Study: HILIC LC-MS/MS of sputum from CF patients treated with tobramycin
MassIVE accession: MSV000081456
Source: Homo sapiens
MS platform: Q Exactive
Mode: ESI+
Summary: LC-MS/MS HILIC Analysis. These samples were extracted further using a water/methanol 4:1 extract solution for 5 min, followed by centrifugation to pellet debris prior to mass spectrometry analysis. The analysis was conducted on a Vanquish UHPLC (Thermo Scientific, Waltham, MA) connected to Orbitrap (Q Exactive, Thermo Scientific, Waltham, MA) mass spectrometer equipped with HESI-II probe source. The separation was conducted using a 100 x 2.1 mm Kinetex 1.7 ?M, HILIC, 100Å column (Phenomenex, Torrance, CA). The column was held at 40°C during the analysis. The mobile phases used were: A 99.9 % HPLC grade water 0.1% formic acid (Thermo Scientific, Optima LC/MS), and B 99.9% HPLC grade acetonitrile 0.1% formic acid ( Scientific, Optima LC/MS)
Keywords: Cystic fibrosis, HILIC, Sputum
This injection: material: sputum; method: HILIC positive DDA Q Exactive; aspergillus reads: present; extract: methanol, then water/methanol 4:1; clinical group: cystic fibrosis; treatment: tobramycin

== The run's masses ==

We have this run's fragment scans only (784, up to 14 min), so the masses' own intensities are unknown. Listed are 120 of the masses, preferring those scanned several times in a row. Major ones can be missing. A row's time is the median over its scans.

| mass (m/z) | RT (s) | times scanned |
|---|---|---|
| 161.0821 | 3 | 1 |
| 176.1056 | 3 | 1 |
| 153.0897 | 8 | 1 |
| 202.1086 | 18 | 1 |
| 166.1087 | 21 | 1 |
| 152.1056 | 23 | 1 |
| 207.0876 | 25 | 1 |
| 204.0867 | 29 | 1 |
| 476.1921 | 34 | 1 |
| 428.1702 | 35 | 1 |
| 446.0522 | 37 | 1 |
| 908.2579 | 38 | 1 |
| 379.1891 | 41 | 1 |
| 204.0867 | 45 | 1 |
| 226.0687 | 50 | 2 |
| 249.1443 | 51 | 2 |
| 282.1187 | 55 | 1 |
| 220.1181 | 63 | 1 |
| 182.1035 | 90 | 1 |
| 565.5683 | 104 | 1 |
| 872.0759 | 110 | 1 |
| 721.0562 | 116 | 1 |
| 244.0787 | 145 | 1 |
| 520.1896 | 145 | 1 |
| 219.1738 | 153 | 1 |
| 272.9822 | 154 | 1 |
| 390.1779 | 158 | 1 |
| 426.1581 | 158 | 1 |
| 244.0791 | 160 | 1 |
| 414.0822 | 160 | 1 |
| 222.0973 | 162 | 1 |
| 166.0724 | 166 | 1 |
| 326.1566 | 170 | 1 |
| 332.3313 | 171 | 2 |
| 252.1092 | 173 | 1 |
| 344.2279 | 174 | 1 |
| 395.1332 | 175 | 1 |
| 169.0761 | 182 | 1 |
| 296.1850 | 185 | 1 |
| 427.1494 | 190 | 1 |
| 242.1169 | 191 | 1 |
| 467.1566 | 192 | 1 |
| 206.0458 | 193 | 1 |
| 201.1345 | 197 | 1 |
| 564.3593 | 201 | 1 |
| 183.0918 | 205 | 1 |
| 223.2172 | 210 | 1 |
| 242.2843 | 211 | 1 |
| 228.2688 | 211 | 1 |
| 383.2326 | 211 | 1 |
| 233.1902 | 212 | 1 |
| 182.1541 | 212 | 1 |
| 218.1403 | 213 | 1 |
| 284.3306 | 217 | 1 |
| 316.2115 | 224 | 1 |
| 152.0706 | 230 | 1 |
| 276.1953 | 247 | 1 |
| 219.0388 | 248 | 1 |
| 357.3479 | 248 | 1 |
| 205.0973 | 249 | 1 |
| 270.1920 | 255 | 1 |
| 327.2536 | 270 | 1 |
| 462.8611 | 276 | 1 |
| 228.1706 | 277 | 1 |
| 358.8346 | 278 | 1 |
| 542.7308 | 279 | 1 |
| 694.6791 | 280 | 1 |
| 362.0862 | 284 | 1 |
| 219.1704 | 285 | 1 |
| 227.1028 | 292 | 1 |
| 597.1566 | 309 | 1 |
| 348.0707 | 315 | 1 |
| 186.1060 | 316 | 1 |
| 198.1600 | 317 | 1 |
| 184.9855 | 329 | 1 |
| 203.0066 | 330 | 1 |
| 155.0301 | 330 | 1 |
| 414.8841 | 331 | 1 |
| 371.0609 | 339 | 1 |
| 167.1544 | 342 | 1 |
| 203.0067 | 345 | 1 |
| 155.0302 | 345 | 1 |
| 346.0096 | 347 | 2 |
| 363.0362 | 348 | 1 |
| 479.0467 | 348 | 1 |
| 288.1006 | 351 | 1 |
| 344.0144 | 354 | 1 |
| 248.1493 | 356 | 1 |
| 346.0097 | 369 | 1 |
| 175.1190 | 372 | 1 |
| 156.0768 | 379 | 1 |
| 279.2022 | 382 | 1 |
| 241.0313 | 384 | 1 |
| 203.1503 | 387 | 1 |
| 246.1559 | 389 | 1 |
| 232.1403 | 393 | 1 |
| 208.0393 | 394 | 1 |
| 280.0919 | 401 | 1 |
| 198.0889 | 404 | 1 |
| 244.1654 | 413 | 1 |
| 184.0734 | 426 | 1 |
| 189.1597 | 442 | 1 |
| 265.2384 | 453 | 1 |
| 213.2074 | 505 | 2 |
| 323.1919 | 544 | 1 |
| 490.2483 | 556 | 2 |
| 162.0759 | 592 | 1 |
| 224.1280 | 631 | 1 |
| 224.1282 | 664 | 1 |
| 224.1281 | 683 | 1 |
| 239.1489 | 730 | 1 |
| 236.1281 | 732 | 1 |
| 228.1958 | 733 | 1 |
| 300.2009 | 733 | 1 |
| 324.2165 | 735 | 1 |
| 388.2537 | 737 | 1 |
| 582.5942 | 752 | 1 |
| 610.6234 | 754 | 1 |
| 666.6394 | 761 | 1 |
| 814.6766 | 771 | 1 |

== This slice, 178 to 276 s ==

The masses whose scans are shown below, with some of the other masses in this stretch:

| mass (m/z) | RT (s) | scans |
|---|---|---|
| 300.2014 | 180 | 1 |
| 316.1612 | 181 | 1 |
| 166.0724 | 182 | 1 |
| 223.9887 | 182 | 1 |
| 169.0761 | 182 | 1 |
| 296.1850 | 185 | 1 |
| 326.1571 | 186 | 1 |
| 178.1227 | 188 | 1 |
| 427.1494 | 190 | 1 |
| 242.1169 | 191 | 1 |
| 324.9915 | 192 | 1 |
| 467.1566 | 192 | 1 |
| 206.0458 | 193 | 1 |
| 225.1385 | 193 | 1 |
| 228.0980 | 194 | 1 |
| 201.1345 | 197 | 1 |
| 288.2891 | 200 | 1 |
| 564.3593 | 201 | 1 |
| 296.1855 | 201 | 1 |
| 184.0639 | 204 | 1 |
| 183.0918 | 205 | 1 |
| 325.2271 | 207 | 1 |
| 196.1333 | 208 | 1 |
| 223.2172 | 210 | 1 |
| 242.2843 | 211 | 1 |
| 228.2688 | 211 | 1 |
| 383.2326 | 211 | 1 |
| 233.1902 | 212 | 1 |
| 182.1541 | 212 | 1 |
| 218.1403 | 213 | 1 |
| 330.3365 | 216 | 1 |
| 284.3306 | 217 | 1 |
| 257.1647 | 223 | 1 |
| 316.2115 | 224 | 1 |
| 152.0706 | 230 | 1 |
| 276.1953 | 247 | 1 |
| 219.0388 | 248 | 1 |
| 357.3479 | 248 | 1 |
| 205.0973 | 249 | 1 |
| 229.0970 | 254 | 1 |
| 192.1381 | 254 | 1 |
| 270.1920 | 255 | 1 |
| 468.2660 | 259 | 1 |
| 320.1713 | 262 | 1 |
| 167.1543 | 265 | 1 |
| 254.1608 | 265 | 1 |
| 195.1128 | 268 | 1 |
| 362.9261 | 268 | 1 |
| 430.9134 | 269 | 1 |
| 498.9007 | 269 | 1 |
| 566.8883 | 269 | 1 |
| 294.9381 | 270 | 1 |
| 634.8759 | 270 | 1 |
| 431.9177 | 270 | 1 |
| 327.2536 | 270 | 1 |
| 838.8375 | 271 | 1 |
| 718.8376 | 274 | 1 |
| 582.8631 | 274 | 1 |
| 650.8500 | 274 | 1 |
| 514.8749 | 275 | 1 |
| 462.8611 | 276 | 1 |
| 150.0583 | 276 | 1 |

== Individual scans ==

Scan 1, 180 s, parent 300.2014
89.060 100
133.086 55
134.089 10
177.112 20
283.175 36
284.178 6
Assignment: [M+NH4]+ of C12H26O7, probably Hexaethylene glycol, OCCOCCOCCOCCOCCOCCO. Estimated probability 0.72.
Peak assignments:
m/z 89.060 C4H9O2+ from *CCOCCO
m/z 133.086 C6H13O3+ from *CCOCCOCCO
m/z 283.175 C12H27O7+
Possible structures for C12H26O7 [M+NH4]+ (probability):
Hexaethylene glycol, OCCOCCOCCOCCOCCOCCO 72%
not listed 28%

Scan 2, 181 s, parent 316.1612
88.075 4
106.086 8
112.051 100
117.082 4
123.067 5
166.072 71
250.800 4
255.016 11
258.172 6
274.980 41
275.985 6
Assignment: Small ions: 166.072 C6H8N5O+, 112.051 C4H6N3O+, 106.086 C4H12NO2+.

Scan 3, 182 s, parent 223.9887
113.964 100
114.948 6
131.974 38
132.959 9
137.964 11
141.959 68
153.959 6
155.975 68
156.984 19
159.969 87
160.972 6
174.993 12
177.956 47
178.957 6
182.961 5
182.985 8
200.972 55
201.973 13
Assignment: Likely inorganic or metal-containing ion. Estimated probability 0.80.

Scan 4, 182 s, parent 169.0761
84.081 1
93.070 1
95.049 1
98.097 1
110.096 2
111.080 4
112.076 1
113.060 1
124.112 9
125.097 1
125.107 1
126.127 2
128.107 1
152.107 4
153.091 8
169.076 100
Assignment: Small ions: 93.070 C7H9+.

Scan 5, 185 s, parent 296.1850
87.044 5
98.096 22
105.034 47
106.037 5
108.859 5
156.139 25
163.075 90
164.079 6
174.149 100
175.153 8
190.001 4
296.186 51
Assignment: Small ions: 174.149 C9H20NO2+, 156.139 C9H18NO+, 98.096 C6H12N+, 87.044 C4H7O2+. Formula candidates: C16H26NO4+ 0.44.

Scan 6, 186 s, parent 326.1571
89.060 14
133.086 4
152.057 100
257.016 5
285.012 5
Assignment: Small ions: 89.060 C4H9O2+.

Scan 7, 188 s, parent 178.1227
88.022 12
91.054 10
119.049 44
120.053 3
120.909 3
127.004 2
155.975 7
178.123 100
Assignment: Ion formula C11H16NO+; adduct and structure open. A better scan would help confirm this. Estimated probability 0.98.
Peak assignments:
m/z 91.054 C7H7+
m/z 119.049 C8H7O+
m/z 178.123 C11H16NO+ (precursor)

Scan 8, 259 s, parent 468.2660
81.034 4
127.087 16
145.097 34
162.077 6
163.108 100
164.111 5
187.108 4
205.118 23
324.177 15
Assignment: [M+H]+ of C18H37N5O9, probably Tobramycin, NCC1OC(OC2C(N)CC(N)C(OC3OC(CO)C(O)C(N)C3O)C2O)C(N)CC1O. Estimated probability 0.89. Likely class: Organooxygen compounds.
Peak assignments:
m/z 81.034 C5H5O+
m/z 127.087 C6H11N2O+
m/z 145.097 C6H13N2O2+ from *C1OC(CN)C(O)CC1N
m/z 163.108 C6H15N2O3+ from *OC1OC(CN)C(O)CC1N
m/z 187.108 C8H15N2O3+
m/z 205.118 C8H17N2O4+
m/z 324.177 C12H26N3O7+ from *OC1C(N)CC(N)C(OC2OC(CO)C(O)C(N)C2O)C1O
Possible structures for C18H37N5O9 [M+H]+ (probability):
Tobramycin, NCC1OC(OC2C(N)CC(N)C(OC3OC(CO)C(O)C(N)C3O)C2O)C(N)CC1O 89%
not listed 11%

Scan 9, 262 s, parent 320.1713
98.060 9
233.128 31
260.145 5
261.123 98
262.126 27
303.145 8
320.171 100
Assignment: [M+H]+ of C15H21N5O3; a weak lead is N=C(N)NCCCC1NC(=O)C(Cc2ccc(O)cc2)NC1=O or something close to it. Estimated probability 0.68.
Peak assignments:
m/z 98.060 C5H8NO+
m/z 233.128 C13H17N2O2+
m/z 261.123 C14H17N2O3+
m/z 303.145 C15H19N4O3+
m/z 320.171 C15H22N5O3+ (precursor)

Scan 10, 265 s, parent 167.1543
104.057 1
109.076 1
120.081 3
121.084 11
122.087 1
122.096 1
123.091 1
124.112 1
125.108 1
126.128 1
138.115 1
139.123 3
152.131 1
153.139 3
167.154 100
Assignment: Tentative composition C10H19N2+.

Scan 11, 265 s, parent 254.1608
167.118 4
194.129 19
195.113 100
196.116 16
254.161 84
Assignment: [M+H]+ of C11H19N5O2; a weak lead is Verpacamide A, NC(N)=NCCCC1NC(=O)C2CCCN2C1=O or something close to it. Estimated probability 0.59. Likely class: Carboxylic acids and derivatives.
Peak assignments:
m/z 167.118 C9H15N2O+
m/z 194.129 C10H16N3O+
m/z 195.113 C10H15N2O2+
m/z 254.161 C11H20N5O2+ (precursor)

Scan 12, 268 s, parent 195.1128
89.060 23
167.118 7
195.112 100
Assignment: Likely formula C10H14N2O2 ([M+H]+, ion C10H15N2O2+). A better scan would help confirm this. Estimated probability 0.83.
Peak assignments:
m/z 167.118 C9H15N2O+
m/z 195.112 C10H15N2O2+ (precursor)
Possible structures for C10H14N2O2 [M+H]+ (probability):
O=C1C2CCCN2C(=O)C2CCCN12 10%
4,11-diazadispiro[2.2.46.23]dodecane-5,12-dione, O=C1NC2(CC2)C(=O)NC12CCCC2 3%
not listed 87%

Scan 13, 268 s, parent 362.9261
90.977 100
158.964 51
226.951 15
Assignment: Likely salt cluster ion. Estimated probability 0.94.

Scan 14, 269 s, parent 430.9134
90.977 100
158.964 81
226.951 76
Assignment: Likely salt cluster ion. Estimated probability 0.84.

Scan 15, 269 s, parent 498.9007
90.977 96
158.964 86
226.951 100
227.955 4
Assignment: Likely salt cluster ion. Estimated probability 0.96.

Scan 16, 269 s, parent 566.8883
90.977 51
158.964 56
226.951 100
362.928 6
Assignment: Likely salt cluster ion. Estimated probability 0.80.

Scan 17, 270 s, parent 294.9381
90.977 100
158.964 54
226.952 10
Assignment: Likely salt cluster ion. Estimated probability 0.80.

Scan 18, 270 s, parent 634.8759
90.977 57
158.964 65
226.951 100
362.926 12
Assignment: Likely salt cluster ion. Estimated probability 0.80.

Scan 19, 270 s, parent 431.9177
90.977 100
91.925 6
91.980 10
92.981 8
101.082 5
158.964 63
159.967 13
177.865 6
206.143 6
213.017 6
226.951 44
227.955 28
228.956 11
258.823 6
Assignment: Likely inorganic or metal-containing ion. Estimated probability 0.80.

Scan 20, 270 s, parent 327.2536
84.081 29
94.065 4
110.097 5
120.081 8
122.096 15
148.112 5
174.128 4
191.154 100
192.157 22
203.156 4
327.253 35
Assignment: Small ions: 148.112 C10H14N+, 122.096 C8H12N+, 120.081 C8H10N+, 110.097 C7H12N+, 84.081 C5H10N+. Often a marker: 84.081 (lysine or pipecolate immonium); isomers are possible. Formula candidates: C20H31N4+ 0.12.

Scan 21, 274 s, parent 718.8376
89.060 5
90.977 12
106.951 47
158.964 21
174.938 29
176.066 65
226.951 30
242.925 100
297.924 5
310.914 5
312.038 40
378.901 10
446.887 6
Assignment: Probably not a sample metabolite as such: salt cluster ion, C10H10O20Na10K+. A better scan would help confirm this. Estimated probability 0.81.

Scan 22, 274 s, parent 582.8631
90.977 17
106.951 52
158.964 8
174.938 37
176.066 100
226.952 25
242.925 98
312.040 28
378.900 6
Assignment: Likely inorganic or metal-containing ion. Estimated probability 0.80.

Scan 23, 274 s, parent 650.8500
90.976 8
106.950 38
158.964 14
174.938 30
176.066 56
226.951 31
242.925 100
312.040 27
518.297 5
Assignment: Likely inorganic or metal-containing ion. Estimated probability 0.80.

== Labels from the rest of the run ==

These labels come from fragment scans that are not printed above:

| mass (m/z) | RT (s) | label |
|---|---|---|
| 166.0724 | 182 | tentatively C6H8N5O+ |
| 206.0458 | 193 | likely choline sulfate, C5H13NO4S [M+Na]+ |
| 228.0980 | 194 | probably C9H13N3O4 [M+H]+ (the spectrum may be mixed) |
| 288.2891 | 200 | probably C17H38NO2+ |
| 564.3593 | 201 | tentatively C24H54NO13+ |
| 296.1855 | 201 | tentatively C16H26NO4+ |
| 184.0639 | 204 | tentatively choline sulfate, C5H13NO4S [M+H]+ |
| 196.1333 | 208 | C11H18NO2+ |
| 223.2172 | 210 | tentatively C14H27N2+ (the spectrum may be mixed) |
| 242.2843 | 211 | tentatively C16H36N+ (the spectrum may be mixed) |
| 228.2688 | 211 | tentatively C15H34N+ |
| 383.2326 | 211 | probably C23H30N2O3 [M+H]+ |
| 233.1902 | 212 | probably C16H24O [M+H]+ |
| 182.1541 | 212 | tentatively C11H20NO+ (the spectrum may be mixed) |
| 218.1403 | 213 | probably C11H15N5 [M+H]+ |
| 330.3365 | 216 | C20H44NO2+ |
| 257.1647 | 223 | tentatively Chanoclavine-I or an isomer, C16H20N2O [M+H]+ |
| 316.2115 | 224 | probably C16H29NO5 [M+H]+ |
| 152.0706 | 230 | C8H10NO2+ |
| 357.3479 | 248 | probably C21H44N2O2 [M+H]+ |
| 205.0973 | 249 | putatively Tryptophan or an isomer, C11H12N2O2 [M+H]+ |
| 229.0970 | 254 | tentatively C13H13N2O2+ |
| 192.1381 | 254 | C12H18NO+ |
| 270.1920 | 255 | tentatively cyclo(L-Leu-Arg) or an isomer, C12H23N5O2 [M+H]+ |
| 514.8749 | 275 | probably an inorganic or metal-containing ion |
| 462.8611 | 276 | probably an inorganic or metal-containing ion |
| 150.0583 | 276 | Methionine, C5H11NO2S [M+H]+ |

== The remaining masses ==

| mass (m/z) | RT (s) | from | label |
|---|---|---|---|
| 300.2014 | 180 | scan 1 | likely Hexaethylene glycol, C12H26O7 [M+NH4]+, usually a lab contaminant |
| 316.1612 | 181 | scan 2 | unlabelled |
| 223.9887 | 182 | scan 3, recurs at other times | probably an inorganic or metal-containing ion (perhaps background, or a peak's tail) |
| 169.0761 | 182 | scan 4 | unlabelled |
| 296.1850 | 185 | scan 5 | unlabelled |
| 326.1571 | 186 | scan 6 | unlabelled |
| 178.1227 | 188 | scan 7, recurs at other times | probably C11H16NO+ (perhaps background, or a peak's tail) |
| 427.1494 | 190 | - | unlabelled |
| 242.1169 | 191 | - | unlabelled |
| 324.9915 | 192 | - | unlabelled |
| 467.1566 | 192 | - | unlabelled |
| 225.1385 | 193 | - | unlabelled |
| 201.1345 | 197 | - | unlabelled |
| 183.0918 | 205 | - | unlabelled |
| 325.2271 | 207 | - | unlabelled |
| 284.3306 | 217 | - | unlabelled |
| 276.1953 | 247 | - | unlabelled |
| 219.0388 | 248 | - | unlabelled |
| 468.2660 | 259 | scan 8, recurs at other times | likely Tobramycin, C18H37N5O9 [M+H]+ (perhaps background, or a peak's tail) |
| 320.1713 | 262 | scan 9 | tentatively N=C(N)NCCCC1NC(=O)C(Cc2ccc(O)cc2)NC1=O or an isomer, C15H21N5O3 [M+H]+ |
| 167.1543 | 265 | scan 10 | tentatively C10H19N2+ |
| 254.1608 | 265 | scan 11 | tentatively Verpacamide A or an isomer, C11H19N5O2 [M+H]+ |
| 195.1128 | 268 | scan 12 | probably C10H14N2O2 [M+H]+ |
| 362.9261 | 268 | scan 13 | probably a salt cluster ion |
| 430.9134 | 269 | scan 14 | probably a salt cluster ion |
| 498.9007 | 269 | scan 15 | probably a salt cluster ion |
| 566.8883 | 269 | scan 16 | probably a salt cluster ion |
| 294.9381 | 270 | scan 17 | probably a salt cluster ion |
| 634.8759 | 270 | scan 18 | probably a salt cluster ion |
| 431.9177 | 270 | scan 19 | probably an inorganic or metal-containing ion |
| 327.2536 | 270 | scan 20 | unlabelled |
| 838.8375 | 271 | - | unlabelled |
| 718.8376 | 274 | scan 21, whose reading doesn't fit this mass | unlabelled |
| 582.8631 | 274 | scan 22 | probably an inorganic or metal-containing ion |
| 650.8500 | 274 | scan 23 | probably an inorganic or metal-containing ion |